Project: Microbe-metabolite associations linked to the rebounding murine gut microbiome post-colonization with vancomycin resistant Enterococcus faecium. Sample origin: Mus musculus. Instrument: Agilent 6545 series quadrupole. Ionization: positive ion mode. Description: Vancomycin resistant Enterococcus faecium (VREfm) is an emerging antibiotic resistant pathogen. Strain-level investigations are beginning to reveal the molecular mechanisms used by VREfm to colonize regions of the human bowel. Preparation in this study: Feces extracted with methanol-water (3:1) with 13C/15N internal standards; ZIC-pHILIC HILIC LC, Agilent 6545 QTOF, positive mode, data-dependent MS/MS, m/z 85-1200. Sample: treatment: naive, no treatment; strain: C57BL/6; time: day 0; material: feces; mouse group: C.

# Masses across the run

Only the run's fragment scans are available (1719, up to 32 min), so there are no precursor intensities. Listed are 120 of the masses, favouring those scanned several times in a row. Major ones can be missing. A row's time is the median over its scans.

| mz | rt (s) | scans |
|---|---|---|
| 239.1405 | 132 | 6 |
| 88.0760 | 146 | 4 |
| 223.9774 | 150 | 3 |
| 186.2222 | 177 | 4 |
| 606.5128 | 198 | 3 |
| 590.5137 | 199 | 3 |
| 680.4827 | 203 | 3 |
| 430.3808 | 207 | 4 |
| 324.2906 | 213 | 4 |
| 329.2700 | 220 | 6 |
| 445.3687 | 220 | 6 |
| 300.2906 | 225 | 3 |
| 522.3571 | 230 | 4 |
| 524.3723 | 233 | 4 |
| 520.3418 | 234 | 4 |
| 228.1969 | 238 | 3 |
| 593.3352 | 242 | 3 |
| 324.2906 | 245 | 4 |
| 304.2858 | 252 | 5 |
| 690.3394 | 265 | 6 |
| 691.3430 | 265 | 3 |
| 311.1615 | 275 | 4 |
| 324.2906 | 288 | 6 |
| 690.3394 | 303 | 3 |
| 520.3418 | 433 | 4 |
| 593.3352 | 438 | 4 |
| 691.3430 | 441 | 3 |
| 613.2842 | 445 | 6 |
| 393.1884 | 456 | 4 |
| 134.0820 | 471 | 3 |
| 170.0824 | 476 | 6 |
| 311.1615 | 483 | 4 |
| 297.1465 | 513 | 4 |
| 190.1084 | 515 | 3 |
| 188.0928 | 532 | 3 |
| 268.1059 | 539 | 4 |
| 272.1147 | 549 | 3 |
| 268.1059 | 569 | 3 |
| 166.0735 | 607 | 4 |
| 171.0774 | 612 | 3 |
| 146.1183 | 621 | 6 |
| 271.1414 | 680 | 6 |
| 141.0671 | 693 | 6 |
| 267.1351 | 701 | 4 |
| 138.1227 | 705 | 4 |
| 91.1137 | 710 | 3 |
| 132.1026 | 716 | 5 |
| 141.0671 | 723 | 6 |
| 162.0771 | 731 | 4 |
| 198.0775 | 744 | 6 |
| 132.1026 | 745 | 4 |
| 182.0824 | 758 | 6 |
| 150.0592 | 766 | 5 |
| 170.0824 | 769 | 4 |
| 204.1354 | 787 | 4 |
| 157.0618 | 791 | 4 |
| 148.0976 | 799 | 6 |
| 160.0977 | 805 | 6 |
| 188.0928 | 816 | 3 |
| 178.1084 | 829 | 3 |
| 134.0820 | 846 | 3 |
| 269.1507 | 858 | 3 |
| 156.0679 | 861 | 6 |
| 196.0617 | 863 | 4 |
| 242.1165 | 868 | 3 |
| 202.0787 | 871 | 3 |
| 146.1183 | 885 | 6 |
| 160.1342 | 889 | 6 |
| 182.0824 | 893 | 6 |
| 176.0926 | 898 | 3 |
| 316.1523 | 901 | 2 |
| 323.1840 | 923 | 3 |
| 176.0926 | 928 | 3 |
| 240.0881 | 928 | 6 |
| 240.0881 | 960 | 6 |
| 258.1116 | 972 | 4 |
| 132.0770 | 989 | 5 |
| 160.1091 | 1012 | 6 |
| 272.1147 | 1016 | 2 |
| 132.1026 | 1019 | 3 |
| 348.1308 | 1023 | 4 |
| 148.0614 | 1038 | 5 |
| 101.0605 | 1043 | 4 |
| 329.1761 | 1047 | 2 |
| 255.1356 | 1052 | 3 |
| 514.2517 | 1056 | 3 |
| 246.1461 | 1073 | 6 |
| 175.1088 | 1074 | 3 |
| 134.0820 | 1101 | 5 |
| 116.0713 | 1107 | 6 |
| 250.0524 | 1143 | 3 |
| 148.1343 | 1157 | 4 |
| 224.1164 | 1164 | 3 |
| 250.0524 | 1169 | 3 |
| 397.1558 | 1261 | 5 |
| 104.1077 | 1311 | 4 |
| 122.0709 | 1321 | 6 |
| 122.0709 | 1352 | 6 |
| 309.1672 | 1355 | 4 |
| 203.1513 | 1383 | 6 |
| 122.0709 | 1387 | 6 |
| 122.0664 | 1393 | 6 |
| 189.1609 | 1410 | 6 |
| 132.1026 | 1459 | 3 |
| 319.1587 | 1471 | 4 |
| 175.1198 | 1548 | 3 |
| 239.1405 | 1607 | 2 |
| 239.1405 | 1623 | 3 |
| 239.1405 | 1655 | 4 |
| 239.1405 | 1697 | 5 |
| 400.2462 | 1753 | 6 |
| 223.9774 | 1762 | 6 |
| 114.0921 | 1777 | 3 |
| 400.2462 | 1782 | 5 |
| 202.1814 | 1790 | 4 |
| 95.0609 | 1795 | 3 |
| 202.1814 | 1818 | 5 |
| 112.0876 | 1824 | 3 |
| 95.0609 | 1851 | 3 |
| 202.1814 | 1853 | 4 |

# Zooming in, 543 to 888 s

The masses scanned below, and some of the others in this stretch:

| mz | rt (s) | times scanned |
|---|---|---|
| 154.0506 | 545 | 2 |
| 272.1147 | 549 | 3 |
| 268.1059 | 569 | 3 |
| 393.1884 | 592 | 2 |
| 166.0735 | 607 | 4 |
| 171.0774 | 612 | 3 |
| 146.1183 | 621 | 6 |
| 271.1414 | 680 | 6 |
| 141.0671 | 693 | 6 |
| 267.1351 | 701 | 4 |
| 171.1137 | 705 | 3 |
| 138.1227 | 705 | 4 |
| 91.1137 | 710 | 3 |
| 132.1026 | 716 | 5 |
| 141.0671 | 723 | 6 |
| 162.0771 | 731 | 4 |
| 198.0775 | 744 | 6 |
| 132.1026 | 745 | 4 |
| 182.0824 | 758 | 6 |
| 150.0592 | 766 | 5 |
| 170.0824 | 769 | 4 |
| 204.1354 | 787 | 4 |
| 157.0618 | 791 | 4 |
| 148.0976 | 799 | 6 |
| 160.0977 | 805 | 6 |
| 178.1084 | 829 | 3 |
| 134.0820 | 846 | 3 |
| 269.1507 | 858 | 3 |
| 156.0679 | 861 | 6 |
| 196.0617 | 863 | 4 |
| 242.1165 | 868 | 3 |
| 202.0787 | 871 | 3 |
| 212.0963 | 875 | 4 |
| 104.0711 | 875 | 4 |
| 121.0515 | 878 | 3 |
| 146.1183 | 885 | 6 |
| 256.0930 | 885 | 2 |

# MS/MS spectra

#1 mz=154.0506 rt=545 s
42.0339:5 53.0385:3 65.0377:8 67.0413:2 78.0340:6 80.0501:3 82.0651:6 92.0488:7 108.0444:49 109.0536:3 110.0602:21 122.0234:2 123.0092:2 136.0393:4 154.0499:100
Likely formula C7H7NO3 ([M+H]+, ion C7H8NO3+). (p = 0.88). Class: Pyridines and derivatives. A better scan would help confirm this.
Ranked candidates for C7H7NO3 [M+H]+:
1-Methyl-6-oxo-1,6-dihydropyridine-3-carboxylic acid, Cn1cc(C(=O)O)ccc1=O (0.17)
not listed (0.83)
Peaks:
42.0339: C2H4N+ (C5H4O3 lost)
53.0385: C4H5+ (C3H3NO3 lost)
65.0377: C5H5+ (C2H3NO3 lost)
78.0340: C5H4N+ (C2H4O3 lost)
80.0501: C5H6N+ (C2H2O3 lost)
82.0651: C5H8N+ (C2O3 lost)
92.0488: C6H6N+ (CH2O3 lost)
108.0444: C6H6NO+ (CH2O2 lost)
110.0602: C6H8NO+ (CO2 lost)
136.0393: C7H6NO2+ (H2O lost)
154.0499: precursor

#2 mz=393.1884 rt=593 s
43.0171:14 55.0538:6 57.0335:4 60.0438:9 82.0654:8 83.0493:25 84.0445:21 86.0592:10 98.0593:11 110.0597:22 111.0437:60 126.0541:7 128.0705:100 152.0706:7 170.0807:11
Likely formula C16H28N2O9 ([M+H]+, ion C16H29N2O9+). (p = 0.78). Class: Organooxygen compounds.
Ranked candidates for C16H28N2O9 [M+H]+:
CC(=O)NC1C(O)C(C)OC(OC2C(O)C(C)OC(O)C2NC(C)=O)C1O (in silico) (0.08)
CC(=O)NC1C(C)OC(OC2C(O)C(O)OC(C)C2NC(C)=O)C(O)C1O (0.06)
not listed (0.86)
Peaks:
43.0171: C2H3O+
55.0538: C4H7+
60.0438: C2H6NO+
82.0654: C5H8N+
83.0493: C5H7O+
84.0445: C4H6NO+
86.0592: C4H8NO+
98.0593: C5H8NO+
110.0597: C6H8NO+
111.0437: C6H7O2+
126.0541: C6H8NO2+
128.0705: C6H10NO2+
152.0706: C8H10NO2+
170.0807: C8H12NO3+

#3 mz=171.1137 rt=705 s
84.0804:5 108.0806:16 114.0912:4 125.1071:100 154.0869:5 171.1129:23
Likely formula C8H14N2O2 ([M+H]+, ion C8H15N2O2+). (p = 0.90). Class: Carboxylic acids and derivatives.
Peaks:
84.0804: C5H10N+ (C3H5NO2 lost)
108.0806: C7H10N+ (CH5NO2 lost)
114.0912: C6H12NO+ (C2H3NO lost)
125.1071: C7H13N2+ (CH2O2 lost)
154.0869: C8H12NO2+ (NH3 lost)
171.1129: precursor

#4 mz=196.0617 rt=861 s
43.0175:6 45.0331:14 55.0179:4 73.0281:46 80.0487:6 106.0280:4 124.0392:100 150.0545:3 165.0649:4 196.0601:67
Likely formula C9H10NO4 ([M]+, ion C9H10NO4+). (p = 0.79). Class: Pyridines and derivatives.
Ranked candidates for C9H10NO4 [M]+:
O=C(O)CC[n+]1cccc(C(=O)O)c1 (in silico) (0.17)
O=C(O)CC[n+]1ccc(C(=O)O)cc1 (in silico) (0.06)
not listed (0.77)
Peaks:
43.0175: C2H3O+ (C7H7NO3 lost)
45.0331: C2H5O+ (C7H5NO3 lost)
55.0179: C3H3O+ (C6H7NO3 lost)
73.0281: C3H5O2+ (C6H5NO2 lost)
80.0487: C5H6N+ (C4H4O4 lost)
106.0280: C6H4NO+ (C3H6O3 lost)
124.0392: C6H6NO2+ (C3H4O2 lost)
196.0601: precursor

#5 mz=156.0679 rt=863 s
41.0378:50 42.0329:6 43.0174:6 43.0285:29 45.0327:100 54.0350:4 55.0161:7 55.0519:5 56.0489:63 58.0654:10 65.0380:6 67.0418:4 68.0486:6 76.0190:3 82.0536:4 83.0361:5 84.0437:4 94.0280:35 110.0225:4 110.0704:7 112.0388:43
Best ion formula, uncertain: C7H10NO3+. (p = 0.80).
Peaks:
41.0378: C3H5+ (C4H5NO3 lost)
42.0329: C2H4N+ (C5H6O3 lost)
43.0174: C2H3O+ (C5H7NO2 lost)
45.0327: C2H5O+ (C5H5NO2 lost)
56.0489: C3H6N+ (C4H4O3 lost)
58.0654: C3H8N+ (C4H2O3 lost)
65.0380: C5H5+ (C2H5NO3 lost)
68.0486: C4H6N+ (C3H4O3 lost)
94.0280: C5H4NO+ (C2H6O2 lost)
112.0388: C5H6NO2+ (C2H4O lost)

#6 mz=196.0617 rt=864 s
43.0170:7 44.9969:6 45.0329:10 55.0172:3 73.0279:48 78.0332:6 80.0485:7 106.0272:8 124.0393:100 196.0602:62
Likely formula C9H10NO4 ([M]+, ion C9H10NO4+). (p = 0.79). Class: Pyridines and derivatives.
Ranked candidates for C9H10NO4 [M]+:
O=C(O)CC[n+]1cccc(C(=O)O)c1 (in silico) (0.17)
O=C(O)CC[n+]1ccc(C(=O)O)cc1 (in silico) (0.06)
not listed (0.77)
Peaks:
43.0170: C2H3O+ (C7H7NO3 lost)
44.9969: CHO2+ (C8H9NO2 lost)
45.0329: C2H5O+ (C7H5NO3 lost)
73.0279: C3H5O2+ (C6H5NO2 lost)
78.0332: C5H4N+ (C4H6O4 lost)
80.0485: C5H6N+ (C4H4O4 lost)
124.0393: C6H6NO2+ (C3H4O2 lost)
196.0602: precursor

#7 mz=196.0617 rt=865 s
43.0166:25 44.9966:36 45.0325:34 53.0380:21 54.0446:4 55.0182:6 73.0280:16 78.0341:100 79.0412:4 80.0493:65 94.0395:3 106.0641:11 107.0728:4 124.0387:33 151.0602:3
Likely formula C9H10NO4 ([M]+, ion C9H10NO4+). (p = 0.81). Class: Pyridines and derivatives.
Ranked candidates for C9H10NO4 [M]+:
O=C(O)CC[n+]1cccc(C(=O)O)c1 (in silico) (0.16)
O=C(O)CC[n+]1ccc(C(=O)O)cc1 (in silico) (0.07)
not listed (0.77)
Peaks:
44.9966: CHO2+ (C8H9NO2 lost)
45.0325: C2H5O+ (C7H5NO3 lost)
53.0380: C4H5+ (C5H5NO4 lost)
55.0182: C3H3O+ (C6H7NO3 lost)
73.0280: C3H5O2+ (C6H5NO2 lost)
78.0341: C5H4N+ (C4H6O4 lost)
80.0493: C5H6N+ (C4H4O4 lost)
106.0641: C7H8N+ (C2H2O4 lost)
124.0387: C6H6NO2+ (C3H4O2 lost)

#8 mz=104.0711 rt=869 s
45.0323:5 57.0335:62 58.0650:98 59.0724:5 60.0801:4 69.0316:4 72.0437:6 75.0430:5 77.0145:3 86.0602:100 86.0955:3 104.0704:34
Likely 3-aminoisobutanoic acid, CC(CN)C(=O)O or a close isomer (C4H9NO2, [M+H]+). (p = 0.81). Class: Carboxylic acids and derivatives.
Ranked candidates for C4H9NO2 [M+H]+:
3-aminoisobutanoic acid, CC(CN)C(=O)O (0.45)
not listed (0.55)
Peaks:
57.0335: C3H5O+ (CH5NO lost)
58.0650: C3H8N+ (CH2O2 lost)
60.0801: C3H10N+ (CO2 lost)
72.0437: C3H6NO+ (CH4O lost)
75.0430: C3H7O2+ (CH3N lost)
86.0602: C4H8NO+ (H2O lost)
104.0704: precursor

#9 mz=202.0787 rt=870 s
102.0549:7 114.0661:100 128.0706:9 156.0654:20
Small ions: 128.0706 C6H10NO2+, 102.0549 C4H8NO2+.

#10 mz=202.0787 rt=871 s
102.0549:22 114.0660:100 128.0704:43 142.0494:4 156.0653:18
Small ions: 128.0704 C6H10NO2+, 102.0549 C4H8NO2+.

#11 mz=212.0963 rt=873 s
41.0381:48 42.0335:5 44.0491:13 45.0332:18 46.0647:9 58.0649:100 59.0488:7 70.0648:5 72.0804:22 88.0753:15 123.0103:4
Likely C[N+](C)(CCO)CCCS(=O)(=O)[O-] (C7H18NO4S, [M]+). (p = 0.81). Class: Organic sulfonic acids and derivatives.
Ranked candidates for C7H17NO4S [M]+:
C[N+](C)(CCO)CCCS(=O)(=O)[O-] (0.81)
not listed (0.19)
Peaks:
41.0381: C3H5+
42.0335: C2H4N+
44.0491: C2H6N+ (C5H12O4S lost)
45.0332: C2H5O+ (C5H13NO3S lost)
46.0647: C2H8N+ (C5H10O4S lost)
58.0649: C3H8N+ dimethyliminium
59.0488: C3H7O+ (C4H11NO3S lost)
70.0648: C4H8N+
72.0804: C4H10N+ (C3H8O4S lost)
88.0753: C4H10NO+ (C3H8O3S lost)
123.0103: C3H7O3S+ (C4H11NO lost)

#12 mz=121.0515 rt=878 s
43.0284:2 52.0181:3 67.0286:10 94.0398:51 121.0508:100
Likely Purine, c1ncc2nc[nH]c2n1 (C5H4N4, [M+H]+). (p = 0.86).
Ranked candidates for C5H4N4 [M+H]+:
Purine, c1ncc2nc[nH]c2n1 (0.86)
not listed (0.14)
Peaks:
52.0181: C3H2N+ (C2H3N3 lost)
67.0286: C3H3N2+ (C2H2N2 lost)
94.0398: C4H4N3+ (HCN lost)
121.0508: precursor

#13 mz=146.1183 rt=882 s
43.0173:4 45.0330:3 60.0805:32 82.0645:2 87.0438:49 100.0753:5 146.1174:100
[M]+ of C7H16NO2; best candidate, uncertain: Deoxycarnitine, C[N+](C)(C)CCCC(=O)O. (p = 0.63).
Ranked candidates for C7H16NO2 [M]+:
Deoxycarnitine, C[N+](C)(C)CCCC(=O)O (0.63)
Acetylcholine, CC(=O)OCC[N+](C)(C)C (0.10)
not listed (0.27)
Peaks:
43.0173: C2H3O+ (C5H13NO lost)
45.0330: C2H5O+ (C5H11NO lost)
60.0805: C3H10N+ (C4H6O2 lost)
87.0438: C4H7O2+ (C3H9N lost)
100.0753: C5H10NO+ (C2H6O lost)
146.1174: precursor

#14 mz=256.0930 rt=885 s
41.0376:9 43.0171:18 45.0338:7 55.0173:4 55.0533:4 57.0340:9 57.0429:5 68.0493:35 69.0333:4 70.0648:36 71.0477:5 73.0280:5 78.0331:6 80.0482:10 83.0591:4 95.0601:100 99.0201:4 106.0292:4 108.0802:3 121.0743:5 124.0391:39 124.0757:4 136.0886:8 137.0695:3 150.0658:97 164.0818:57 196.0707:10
Small ions: 124.0391 C6H6NO2+, 95.0601 C5H7N2+, 70.0648 C4H8N+, 68.0493 C4H6N+, 45.0338 C2H5O+.

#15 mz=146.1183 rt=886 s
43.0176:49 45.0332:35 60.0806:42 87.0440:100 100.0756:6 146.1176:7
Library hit: Deoxycarnitine; C7H15NO2; [M+H]+; C(CC[N+](C)(C)C)C(=O)[O-]. Class: Lipids and lipid-like molecules / Fatty Acyls.
Peaks:
43.0176: C2H3O+ (C5H13NO lost)
45.0332: C2H5O+ (C5H11NO lost)
60.0806: C3H10N+ protonated trimethylamine
87.0440: C4H7O2+ (C3H9N lost)
146.1176: precursor

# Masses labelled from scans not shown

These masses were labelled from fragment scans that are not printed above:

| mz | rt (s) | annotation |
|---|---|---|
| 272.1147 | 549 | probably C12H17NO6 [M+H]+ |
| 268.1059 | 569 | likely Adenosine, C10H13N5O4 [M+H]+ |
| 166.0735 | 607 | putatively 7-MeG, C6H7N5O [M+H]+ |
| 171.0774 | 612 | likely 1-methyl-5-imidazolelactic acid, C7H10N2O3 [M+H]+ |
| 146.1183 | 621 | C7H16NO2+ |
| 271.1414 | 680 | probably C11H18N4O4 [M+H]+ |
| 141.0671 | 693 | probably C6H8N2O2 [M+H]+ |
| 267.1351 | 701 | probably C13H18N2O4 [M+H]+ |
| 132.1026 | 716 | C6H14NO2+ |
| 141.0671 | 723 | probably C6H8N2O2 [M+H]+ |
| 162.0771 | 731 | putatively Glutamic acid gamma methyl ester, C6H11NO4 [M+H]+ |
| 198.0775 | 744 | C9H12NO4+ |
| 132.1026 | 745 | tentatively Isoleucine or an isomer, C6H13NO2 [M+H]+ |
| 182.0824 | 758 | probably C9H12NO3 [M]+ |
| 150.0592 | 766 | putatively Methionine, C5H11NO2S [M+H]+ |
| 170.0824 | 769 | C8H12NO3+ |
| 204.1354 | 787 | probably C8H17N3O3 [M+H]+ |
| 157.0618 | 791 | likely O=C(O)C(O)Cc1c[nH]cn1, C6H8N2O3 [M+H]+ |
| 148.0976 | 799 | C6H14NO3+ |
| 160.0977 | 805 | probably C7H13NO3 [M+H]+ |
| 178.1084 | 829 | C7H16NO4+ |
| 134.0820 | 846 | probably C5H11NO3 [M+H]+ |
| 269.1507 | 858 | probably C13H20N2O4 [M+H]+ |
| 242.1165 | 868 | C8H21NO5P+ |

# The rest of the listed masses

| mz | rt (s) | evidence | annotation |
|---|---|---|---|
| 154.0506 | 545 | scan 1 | probably C7H7NO3 [M+H]+ |
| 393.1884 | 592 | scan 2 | probably C16H28N2O9 [M+H]+ |
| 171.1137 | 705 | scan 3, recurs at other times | probably C8H14N2O2 [M+H]+ (perhaps background, or a peak's tail) |
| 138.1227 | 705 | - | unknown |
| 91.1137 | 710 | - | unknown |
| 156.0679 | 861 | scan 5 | tentatively C7H10NO3+ |
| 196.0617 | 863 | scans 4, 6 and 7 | probably C9H10NO4 [M]+ |
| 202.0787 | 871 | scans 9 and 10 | unknown |
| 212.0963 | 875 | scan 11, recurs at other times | likely C[N+](C)(CCO)CCCS(=O)(=O)[O-], C7H18NO4S [M]+, usually a lab contaminant (perhaps background, or a peak's tail) |
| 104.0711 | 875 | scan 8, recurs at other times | likely 3-aminoisobutanoic acid or an isomer, C4H9NO2 [M+H]+ (perhaps background, or a peak's tail) |
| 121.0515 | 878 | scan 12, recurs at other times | likely Purine, C5H4N4 [M+H]+ (perhaps background, or a peak's tail) |
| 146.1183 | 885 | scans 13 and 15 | putatively Deoxycarnitine, C7H15NO2 [M+H]+ |
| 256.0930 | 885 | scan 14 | unknown |